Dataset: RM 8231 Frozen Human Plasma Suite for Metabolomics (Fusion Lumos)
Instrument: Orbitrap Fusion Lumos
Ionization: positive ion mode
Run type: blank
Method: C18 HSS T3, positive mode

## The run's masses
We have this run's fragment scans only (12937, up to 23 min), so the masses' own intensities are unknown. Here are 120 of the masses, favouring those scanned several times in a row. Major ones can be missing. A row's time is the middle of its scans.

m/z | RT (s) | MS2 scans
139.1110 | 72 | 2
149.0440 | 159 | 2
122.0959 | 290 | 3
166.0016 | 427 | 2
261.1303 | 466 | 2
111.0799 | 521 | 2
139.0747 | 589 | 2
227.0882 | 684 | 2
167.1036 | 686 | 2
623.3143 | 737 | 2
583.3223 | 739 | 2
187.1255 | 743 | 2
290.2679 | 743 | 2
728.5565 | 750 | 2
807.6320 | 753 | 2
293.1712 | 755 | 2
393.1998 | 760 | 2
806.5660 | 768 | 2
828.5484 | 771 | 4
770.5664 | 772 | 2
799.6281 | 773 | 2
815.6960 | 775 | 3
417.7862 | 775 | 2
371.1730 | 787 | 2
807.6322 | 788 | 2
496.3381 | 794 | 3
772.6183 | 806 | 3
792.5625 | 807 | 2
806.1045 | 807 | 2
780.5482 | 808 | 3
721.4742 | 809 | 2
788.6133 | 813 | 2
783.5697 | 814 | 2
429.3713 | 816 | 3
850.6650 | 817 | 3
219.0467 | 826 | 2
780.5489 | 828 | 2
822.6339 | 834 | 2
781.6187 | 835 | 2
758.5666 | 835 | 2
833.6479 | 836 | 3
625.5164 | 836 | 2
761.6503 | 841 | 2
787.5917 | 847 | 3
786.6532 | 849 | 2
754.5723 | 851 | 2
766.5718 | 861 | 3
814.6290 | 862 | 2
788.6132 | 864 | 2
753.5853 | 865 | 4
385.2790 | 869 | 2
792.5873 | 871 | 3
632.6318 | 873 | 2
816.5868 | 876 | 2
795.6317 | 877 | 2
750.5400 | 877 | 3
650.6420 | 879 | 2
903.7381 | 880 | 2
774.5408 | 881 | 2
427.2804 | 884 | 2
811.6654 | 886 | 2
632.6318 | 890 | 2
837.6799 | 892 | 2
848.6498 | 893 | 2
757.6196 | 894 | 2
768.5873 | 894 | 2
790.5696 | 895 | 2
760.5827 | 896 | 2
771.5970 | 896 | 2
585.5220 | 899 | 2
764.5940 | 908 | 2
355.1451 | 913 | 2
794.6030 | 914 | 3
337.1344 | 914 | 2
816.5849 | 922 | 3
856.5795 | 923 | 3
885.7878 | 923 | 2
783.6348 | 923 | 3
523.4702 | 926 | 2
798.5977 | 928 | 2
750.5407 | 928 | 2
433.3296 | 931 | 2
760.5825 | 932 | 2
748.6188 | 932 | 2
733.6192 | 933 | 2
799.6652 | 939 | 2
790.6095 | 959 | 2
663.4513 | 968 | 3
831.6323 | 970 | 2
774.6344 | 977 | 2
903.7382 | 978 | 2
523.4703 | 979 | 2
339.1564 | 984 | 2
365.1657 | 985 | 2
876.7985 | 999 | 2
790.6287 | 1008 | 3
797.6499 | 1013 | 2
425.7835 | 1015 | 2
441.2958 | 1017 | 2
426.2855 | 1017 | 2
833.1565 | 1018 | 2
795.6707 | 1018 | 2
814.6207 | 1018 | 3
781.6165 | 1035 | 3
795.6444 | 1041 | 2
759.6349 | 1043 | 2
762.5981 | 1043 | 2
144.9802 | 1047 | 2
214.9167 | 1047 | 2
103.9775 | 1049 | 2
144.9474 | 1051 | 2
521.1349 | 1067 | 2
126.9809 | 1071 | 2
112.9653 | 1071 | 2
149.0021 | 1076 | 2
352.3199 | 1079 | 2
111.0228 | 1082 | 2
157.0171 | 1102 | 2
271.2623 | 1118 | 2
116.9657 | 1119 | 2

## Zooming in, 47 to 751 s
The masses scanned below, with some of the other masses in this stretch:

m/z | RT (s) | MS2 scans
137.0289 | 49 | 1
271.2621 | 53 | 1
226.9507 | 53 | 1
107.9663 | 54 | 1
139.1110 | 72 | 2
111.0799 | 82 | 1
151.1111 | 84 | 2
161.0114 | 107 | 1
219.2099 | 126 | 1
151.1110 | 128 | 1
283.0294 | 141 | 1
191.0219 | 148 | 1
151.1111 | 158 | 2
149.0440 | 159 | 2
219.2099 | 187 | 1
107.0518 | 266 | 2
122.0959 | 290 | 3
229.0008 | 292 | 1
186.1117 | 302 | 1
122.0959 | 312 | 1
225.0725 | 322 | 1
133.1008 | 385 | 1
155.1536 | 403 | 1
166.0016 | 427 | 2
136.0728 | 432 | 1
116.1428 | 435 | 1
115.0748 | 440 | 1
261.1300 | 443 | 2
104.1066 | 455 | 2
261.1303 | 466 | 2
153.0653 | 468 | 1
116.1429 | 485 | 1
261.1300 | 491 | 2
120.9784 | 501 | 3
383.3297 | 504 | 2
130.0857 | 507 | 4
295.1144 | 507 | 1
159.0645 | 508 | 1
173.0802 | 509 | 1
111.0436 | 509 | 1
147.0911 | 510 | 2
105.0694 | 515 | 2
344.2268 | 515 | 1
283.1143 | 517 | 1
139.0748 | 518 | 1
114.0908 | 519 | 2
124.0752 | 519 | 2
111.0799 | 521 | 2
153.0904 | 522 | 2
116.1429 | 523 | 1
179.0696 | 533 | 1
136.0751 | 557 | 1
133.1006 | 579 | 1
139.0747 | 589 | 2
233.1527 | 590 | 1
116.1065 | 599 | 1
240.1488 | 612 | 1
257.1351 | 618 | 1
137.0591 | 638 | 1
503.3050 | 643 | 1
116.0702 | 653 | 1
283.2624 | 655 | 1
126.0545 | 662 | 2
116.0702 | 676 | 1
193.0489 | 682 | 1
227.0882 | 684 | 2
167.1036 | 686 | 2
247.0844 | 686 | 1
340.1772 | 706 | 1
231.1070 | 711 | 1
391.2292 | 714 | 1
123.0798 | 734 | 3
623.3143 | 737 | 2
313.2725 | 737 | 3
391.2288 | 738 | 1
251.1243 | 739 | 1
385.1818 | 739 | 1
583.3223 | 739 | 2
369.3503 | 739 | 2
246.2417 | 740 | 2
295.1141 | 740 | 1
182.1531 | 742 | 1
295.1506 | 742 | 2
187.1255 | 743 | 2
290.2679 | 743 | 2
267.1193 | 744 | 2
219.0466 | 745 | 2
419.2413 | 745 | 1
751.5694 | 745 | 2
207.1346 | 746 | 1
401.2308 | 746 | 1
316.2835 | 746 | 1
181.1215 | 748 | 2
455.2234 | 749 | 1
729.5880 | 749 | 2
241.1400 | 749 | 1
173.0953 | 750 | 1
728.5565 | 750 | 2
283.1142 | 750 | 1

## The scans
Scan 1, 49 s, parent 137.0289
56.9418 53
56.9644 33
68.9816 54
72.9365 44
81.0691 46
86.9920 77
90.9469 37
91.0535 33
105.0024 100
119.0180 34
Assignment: Likely magnesium adduct ion: MgC2H9O5+. This scan alone may not settle the call. (p = 0.77)

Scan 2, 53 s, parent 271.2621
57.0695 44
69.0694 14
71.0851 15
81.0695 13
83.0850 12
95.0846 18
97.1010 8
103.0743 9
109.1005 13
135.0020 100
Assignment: C17H35O2+; most likely C17H34O2 as [M+H]+. No structure assigned. (p = 0.97).
Peak assignments: 57.0695: C4H9+ | 69.0694: C5H9+ | 71.0851: C5H11+ | 81.0695: C6H9+ | 83.0850: C6H11+ | 95.0846: C7H11+ | 97.1010: C7H13+ | 103.0743: C5H11O2+ | 109.1005: C8H13+

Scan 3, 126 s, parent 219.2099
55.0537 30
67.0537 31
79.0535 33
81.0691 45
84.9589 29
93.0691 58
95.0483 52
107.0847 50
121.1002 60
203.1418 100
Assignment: The ion is C16H27+. (p = 0.92).
Peak assignments: 55.0537: C4H7+ | 67.0537: C5H7+ | 79.0535: C6H7+ | 81.0691: C6H9+ | 93.0691: C7H9+ | 107.0847: C8H11+ | 121.1002: C9H13+

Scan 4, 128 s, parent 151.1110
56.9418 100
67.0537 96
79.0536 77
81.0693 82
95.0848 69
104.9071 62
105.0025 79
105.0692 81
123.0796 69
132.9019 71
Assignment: The ion is C10H15O+. (p = 0.99).
Peak assignments: 67.0537: C5H7+ | 79.0536: C6H7+ | 81.0693: C6H9+ | 95.0848: C7H11+ | 105.0692: C8H9+ | 123.0796: C8H11O+

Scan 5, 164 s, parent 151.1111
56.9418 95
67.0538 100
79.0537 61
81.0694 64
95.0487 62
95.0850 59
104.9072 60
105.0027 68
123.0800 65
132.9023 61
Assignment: The ion is C10H15O+.

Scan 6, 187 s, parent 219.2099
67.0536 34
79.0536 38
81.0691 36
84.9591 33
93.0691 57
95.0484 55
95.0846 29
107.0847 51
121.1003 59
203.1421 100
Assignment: The ion is C16H27+. (p = 0.92).
Peak assignments: 67.0536: C5H7+ | 79.0536: C6H7+ | 81.0691: C6H9+ | 93.0691: C7H9+ | 95.0846: C7H11+ | 107.0847: C8H11+ | 121.1003: C9H13+

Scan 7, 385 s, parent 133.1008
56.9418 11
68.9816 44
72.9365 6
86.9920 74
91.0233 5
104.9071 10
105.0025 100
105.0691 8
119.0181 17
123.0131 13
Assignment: Best ion formula, uncertain: C10H13+. Another ion of the same compound would help confirm this. Some main peaks are unassigned, so the spectrum may be mixed.

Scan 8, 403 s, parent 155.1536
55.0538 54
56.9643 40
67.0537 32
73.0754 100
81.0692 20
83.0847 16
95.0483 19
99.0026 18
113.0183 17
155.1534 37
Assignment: The ion is C9H19N2+. (p = 0.90).
Peak assignments: 55.0538: C4H7+ | 67.0537: C5H7+ | 73.0754: C3H9N2+ | 81.0692: C6H9+ | 83.0847: C6H11+ | 155.1534: C9H19N2+ (precursor)

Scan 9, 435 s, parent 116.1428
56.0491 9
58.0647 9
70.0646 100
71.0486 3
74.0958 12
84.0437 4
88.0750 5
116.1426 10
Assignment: Best ion formula, uncertain: C7H18N+. Some main peaks are unassigned, so the spectrum may be mixed.

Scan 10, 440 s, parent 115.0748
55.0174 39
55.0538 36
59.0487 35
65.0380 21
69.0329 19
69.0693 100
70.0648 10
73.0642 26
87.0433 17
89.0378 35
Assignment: C6H11O2+; most likely C6H10O2 as [M+H]+. No structure assigned. (p = 0.99).
Structure candidates for C6H10O2 [M+H]+, most likely first: 5-Hexanolide, CC1CCCC(=O)O1 (0.04) | 5-hexenoic acid, C=CCCCC(=O)O (0.04) | Cyclopentanecarboxylic acid, O=C(O)C1CCCC1 (0.04) | none of these (0.88)
Peak assignments: 55.0174: C3H3O+ | 55.0538: C4H7+ | 59.0487: C3H7O+ | 65.0380: C5H5+ | 69.0329: C4H5O+ | 69.0693: C5H9+ | 73.0642: C4H9O+ | 87.0433: C4H7O2+

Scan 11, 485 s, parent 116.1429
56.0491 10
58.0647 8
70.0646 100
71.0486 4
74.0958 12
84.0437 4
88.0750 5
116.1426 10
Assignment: Best ion formula, uncertain: C7H18N+. Some main peaks are unassigned, so the spectrum may be mixed.

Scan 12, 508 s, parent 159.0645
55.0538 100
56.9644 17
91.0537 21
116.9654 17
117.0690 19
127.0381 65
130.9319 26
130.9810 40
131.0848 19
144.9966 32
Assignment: C7H11O4+; most likely C7H10O4 as [M+H]+. No structure assigned.

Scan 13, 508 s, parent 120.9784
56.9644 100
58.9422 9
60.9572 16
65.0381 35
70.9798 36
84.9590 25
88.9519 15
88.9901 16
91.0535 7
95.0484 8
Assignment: Precursor loses CH4O to 88.9519, C2H4O2 to 60.9572. Formula: undetermined. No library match.

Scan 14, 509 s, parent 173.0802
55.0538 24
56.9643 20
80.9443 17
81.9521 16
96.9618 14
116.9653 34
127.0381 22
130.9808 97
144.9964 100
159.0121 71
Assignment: Best ion formula, uncertain: C8H13O4+. This spectrum alone may not be enough to confirm it. Some main peaks are unassigned, so the spectrum may be mixed.

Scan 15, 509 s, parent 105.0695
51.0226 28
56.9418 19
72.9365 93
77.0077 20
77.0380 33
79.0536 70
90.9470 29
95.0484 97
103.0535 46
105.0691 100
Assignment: Best ion formula, uncertain: C8H9+.

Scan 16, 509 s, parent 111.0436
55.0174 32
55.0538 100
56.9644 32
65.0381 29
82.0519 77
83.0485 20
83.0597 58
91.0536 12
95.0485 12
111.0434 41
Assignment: C6H7O2+; most likely C6H6O2 as [M+H]+. No structure assigned.

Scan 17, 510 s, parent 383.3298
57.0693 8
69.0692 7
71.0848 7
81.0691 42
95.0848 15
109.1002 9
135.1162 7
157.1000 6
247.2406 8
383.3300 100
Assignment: Tentatively 3,5-cholestadien-7-one, CC(C)CCCC(C)C1CCC2C3C(=O)C=C4C=CCCC4(C)C3CCC12C or a related isomer (C27H42O, [M+H]+). (p = 0.51). Class: Steroids and steroid derivatives.
Structure candidates for C27H42O [M+H]+, most likely first: 3,5-cholestadien-7-one, CC(C)CCCC(C)C1CCC2C3C(=O)C=C4C=CCCC4(C)C3CCC12C (0.41) | CC(C)CCCC(C)C1CCC2C3=CC=C4CC(=O)CCC4(C)C3CCC21C (0.20) | CC(C)CCCC(C)C1CCC2C3=CC(=O)C4CC=CCC4(C)C3CCC21C (0.06) | none of these (0.33)
Peak assignments: 57.0693: C4H9+ | 69.0692: C5H9+ | 71.0848: C5H11+ | 81.0691: C6H9+ | 95.0848: C7H11+ | 109.1002: C8H13+ | 135.1162: C10H15+ | 157.1000: C12H13+ | 247.2406: C18H31+ | 383.3300: C27H43O+ (precursor)

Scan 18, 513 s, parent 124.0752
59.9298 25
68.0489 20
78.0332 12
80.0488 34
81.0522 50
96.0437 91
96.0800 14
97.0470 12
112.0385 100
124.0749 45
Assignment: C7H10NO+; most likely C7H9NO as [M+H]+. No structure assigned.

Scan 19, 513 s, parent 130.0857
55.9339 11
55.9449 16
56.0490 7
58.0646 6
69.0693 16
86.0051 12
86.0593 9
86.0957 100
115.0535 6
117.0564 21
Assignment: C6H12NO2+; most likely C6H11NO2 as [M+H]+. No structure assigned. (p = 0.78).
Peak assignments: 56.0490: C3H6N+ | 58.0646: C3H8N+ | 69.0693: C5H9+ | 86.0593: C4H8NO+ | 86.0957: C5H12N+

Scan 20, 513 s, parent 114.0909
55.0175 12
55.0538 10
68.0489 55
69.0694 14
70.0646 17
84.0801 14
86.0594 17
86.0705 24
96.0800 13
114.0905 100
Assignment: C6H12NO+; most likely C6H11NO as [M+H]+. No structure assigned. (p = 0.72).
Structure candidates for C6H11NO [M+H]+, most likely first: Caprolactam, OC1=NCCCCC1 (0.33) | 2-imino-4-methylpentanal, CC(C)CC(=N)C=O (0.05) | 2-iminohexanal, CCCCC(=N)C=O (0.05) | none of these (0.57)
Peak assignments: 55.0175: C3H3O+ | 55.0538: C4H7+ | 68.0489: C4H6N+ | 69.0694: C5H9+ | 70.0646: C4H8N+ | 84.0801: C5H10N+ | 86.0594: C4H8NO+ | 96.0800: C6H10N+ | 114.0905: C6H12NO+ (precursor)

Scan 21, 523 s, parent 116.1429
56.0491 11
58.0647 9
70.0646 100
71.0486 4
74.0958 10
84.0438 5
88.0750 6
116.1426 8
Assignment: Best ion formula, uncertain: C7H18N+. Some main peaks are unassigned, so the spectrum may be mixed.

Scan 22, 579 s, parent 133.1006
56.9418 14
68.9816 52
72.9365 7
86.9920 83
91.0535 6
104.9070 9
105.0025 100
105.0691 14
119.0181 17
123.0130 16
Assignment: Best ion formula, uncertain: C10H13+. This spectrum alone may not be enough to confirm it. Some main peaks are unassigned, so the spectrum may be mixed.

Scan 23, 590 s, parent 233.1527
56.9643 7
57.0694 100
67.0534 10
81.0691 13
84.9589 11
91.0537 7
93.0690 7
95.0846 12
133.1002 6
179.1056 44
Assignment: The ion is C15H21O2+. (p = 0.99).
Peak assignments: 57.0694: C4H9+ | 67.0534: C5H7+ | 81.0691: C6H9+ | 91.0537: C7H7+ | 93.0690: C7H9+ | 95.0846: C7H11+ | 133.1002: C10H13+ | 179.1056: C11H15O2+

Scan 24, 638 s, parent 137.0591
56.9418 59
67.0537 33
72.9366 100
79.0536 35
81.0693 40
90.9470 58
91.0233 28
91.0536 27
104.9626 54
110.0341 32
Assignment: Best ion formula, uncertain: C8H9O2+. This spectrum alone may not be enough to confirm it. Some main peaks are unassigned, so the spectrum may be mixed.

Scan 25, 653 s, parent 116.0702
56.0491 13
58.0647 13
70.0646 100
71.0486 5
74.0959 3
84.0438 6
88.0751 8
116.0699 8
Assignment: [M+H]+ of C5H9NO2, probably Proline, O=C(O)C1CCCN1. (p = 0.70). Class: Carboxylic acids and derivatives.
Structure candidates for C5H9NO2 [M+H]+, most likely first: Proline, O=C(O)C1CCCN1 (0.70) | none of these (0.30)
Peak assignments: 56.0491: C3H6N+ | 58.0647: C3H8N+ | 70.0646: C4H8N+ pyrrolinium (proline/pyrrolidine immonium) | 71.0486: C4H7O+ | 84.0438: C4H6NO+ | 88.0751: C4H10NO+ | 116.0699: C5H10NO2+ (precursor)

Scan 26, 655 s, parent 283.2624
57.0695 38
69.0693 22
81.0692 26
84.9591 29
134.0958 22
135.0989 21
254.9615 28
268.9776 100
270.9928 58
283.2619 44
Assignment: Best ion formula, uncertain: C18H35O2+. Another ion of the same compound would help confirm this.

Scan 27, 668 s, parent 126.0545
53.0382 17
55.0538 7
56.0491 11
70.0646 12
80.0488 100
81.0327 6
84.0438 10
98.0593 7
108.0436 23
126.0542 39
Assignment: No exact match. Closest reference: Phloroglucinol, Oc1cc(O)cc(O)c1 ([M+H]+ 127.0390), shifted by -0.9840 (+HN -O). (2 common, 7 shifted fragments) So [M+H]+ of C6H7NO2. Probably O replaced by NH (such as acid to amide); the site is not known. Treat the relationship as a lead only.
Peak assignments: 53.0382: C4H5+ | 56.0491: C3H6N+ | 70.0646: C4H8N+ | 80.0488: C5H6N+ | 81.0327: C5H5O+ | 98.0593: C5H8NO+ | 108.0436: C6H6NO+ | 126.0542: C6H8NO2+ (precursor)

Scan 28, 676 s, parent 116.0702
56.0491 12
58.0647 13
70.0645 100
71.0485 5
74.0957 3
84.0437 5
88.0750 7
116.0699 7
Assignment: [M+H]+ of C5H9NO2, probably Proline, O=C(O)C1CCCN1. (p = 0.70). Class: Carboxylic acids and derivatives.
Structure candidates for C5H9NO2 [M+H]+, most likely first: Proline, O=C(O)C1CCCN1 (0.70) | none of these (0.30)
Peak assignments: 56.0491: C3H6N+ | 58.0647: C3H8N+ | 70.0645: C4H8N+ pyrrolinium (proline/pyrrolidine immonium) | 71.0485: C4H7O+ | 84.0437: C4H6NO+ | 88.0750: C4H10NO+ | 116.0699: C5H10NO2+ (precursor)

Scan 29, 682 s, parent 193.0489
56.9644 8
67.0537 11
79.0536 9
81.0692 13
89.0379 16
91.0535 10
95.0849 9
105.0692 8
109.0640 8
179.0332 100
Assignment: The ion is C10H9O4+. (p = 0.99).
Peak assignments: 79.0536: C6H7+ | 89.0379: C7H5+ | 91.0535: C7H7+ | 105.0692: C8H9+ | 109.0640: C7H9O+ | 179.0332: C9H7O4+

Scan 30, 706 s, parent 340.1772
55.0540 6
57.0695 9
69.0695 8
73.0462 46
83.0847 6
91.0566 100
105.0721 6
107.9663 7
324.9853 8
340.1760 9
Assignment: Likely metal adduct ion. (p = 0.83)

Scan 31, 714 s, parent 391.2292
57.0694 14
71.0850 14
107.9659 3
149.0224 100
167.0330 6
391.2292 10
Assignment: Fragments with one fitting formula: 71.0850 C5H11+, 57.0694 C4H9+. Formula candidates: C17H36NaO8+, score 0.24; C23H35O3S+, score 0.09. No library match.

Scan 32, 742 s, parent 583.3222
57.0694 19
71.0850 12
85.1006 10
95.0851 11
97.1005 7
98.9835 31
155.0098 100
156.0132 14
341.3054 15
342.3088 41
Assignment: Probably LPI 18:0, C27H53O12P, as [M+H-H2O]+. (p = 0.81).
Peak assignments: 57.0694: C4H9+ | 71.0850: C5H11+ | 85.1006: C6H13+ | 95.0851: C7H11+ | 97.1005: C7H13+ | 98.9835: H4O4P+ | 155.0098: C3H8O5P+

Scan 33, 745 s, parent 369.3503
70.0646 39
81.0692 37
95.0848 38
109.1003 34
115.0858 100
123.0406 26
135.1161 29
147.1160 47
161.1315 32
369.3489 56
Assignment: Fragments with one fitting formula: 161.1315 C12H17+, 147.1160 C11H15+, 135.1161 C10H15+, 115.0858 C5H11N2O+, 109.1003 C8H13+, 95.0848 C7H11+, 81.0692 C6H9+, 70.0646 C4H8N+. Possible markers: 70.0646 (proline immonium). Formula: undetermined. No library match.

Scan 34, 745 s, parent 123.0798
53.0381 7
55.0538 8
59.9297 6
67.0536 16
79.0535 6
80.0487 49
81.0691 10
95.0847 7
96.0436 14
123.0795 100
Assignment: Best ion formula, uncertain: C8H11O+. This scan alone may not settle the call.

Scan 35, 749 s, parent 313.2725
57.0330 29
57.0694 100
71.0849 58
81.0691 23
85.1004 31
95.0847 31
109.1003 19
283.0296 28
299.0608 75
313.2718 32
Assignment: Tentatively the lipid MG 16:0 (C19H38O4, [M+H-H2O]+). (p = 0.62).
Peak assignments: 57.0330: C3H5O+ | 57.0694: C4H9+ | 71.0849: C5H11+ | 81.0691: C6H9+ | 85.1004: C6H13+ | 95.0847: C7H11+ | 109.1003: C8H13+ | 313.2718: C19H37O3+ (precursor)

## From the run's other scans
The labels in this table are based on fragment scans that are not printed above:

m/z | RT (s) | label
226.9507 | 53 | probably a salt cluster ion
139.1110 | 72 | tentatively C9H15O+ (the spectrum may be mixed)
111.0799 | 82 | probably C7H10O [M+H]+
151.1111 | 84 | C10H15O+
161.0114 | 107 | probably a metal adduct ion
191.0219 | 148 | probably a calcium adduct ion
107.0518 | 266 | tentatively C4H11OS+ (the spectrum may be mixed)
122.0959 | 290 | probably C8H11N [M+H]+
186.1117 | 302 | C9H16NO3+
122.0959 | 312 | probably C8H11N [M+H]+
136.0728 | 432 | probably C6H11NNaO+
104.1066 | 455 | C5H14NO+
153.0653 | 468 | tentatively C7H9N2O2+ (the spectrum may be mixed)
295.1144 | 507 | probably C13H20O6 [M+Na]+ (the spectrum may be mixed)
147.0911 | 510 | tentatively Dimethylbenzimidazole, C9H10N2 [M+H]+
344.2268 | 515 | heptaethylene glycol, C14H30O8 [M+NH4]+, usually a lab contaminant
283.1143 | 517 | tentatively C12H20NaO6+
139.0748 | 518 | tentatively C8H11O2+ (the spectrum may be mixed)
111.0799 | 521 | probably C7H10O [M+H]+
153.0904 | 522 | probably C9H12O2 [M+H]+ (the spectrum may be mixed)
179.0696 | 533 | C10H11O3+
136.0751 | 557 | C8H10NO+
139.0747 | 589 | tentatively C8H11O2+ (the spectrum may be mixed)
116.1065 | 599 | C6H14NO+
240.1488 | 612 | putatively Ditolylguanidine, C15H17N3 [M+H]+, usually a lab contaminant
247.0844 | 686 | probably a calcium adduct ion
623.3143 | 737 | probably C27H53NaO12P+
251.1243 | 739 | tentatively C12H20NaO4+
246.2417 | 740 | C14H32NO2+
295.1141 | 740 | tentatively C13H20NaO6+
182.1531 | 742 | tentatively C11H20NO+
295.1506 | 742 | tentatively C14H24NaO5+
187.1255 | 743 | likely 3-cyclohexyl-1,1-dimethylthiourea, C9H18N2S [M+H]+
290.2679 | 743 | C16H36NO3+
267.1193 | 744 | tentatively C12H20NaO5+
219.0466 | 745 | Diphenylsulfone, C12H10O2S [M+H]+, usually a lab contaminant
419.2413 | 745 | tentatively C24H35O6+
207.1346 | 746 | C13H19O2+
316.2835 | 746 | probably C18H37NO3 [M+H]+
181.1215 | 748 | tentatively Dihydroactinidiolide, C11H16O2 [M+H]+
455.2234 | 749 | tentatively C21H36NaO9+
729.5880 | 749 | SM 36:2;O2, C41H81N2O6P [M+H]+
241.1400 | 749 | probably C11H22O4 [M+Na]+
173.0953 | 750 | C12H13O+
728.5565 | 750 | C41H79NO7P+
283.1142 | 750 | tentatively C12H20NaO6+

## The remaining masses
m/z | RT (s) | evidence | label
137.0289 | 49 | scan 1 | probably a magnesium adduct ion
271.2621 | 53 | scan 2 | probably C17H34O2 [M+H]+
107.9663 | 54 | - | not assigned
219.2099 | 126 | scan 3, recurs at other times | C16H27+ (perhaps background, or a peak's tail)
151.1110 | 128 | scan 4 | C10H15O+
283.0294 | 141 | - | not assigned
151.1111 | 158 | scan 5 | probably C10H15O+
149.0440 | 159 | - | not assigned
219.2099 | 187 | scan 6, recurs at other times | C16H27+ (perhaps background, or a peak's tail)
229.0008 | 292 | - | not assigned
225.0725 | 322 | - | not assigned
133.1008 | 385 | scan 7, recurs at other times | tentatively C10H13+ (the spectrum may be mixed) (perhaps background, or a peak's tail)
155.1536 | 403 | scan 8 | C9H19N2+
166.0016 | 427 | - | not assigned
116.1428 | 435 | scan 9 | tentatively C7H18N+ (the spectrum may be mixed)
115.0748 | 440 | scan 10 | probably C6H10O2 [M+H]+
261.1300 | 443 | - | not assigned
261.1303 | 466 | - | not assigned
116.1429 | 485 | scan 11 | tentatively C7H18N+ (the spectrum may be mixed)
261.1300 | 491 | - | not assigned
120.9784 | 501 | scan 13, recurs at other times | not assigned (perhaps background, or a peak's tail)
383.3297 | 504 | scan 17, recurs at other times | tentatively 3,5-cholestadien-7-one or an isomer, C27H42O [M+H]+ (perhaps background, or a peak's tail)
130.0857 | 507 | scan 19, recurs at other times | probably C6H11NO2 [M+H]+ (perhaps background, or a peak's tail)
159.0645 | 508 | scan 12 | probably C7H10O4 [M+H]+
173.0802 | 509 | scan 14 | tentatively C8H13O4+ (the spectrum may be mixed)
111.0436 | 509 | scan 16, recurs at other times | probably C6H6O2 [M+H]+ (perhaps background, or a peak's tail)
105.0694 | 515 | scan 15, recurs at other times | tentatively C8H9+ (perhaps background, or a peak's tail)
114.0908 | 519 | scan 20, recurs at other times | probably C6H11NO [M+H]+ (perhaps background, or a peak's tail)
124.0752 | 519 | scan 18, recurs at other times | probably C7H9NO [M+H]+ (perhaps background, or a peak's tail)
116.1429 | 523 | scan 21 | tentatively C7H18N+ (the spectrum may be mixed)
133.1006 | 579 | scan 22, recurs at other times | tentatively C10H13+ (the spectrum may be mixed) (perhaps background, or a peak's tail)
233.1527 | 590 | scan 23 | C15H21O2+
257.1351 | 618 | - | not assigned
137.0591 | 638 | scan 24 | tentatively C8H9O2+ (the spectrum may be mixed)
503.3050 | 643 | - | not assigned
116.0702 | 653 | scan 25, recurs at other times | likely Proline, C5H9NO2 [M+H]+ (perhaps background, or a peak's tail)
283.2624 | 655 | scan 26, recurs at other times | tentatively C18H35O2+ (perhaps background, or a peak's tail)
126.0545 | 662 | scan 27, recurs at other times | probably C6H7NO2 [M+H]+ (perhaps background, or a peak's tail)
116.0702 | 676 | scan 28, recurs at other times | likely Proline, C5H9NO2 [M+H]+ (perhaps background, or a peak's tail)
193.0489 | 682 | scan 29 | C10H9O4+
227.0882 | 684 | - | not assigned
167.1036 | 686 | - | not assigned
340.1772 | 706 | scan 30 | probably a metal adduct ion
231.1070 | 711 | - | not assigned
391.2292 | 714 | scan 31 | not assigned
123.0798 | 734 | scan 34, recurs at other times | tentatively C8H11O+ (perhaps background, or a peak's tail)
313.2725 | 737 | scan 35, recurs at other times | tentatively MG 16:0, C19H38O4 [M+H-H2O]+ (perhaps background, or a peak's tail)
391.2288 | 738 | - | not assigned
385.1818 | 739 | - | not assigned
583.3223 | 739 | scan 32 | likely LPI 18:0, C27H53O12P [M+H-H2O]+
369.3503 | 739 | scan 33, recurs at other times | not assigned (perhaps background, or a peak's tail)
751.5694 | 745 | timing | probably [M+Na]+ of the molecule that gives 729.5880 (SM 36:2;O2)
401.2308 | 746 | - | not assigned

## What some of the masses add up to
- At 749 s, 2 masses probably come from one molecule, SM 36:2;O2 (C41H81N2O6P): 729.5880 [M+H]+ and 751.5694 [M+Na]+.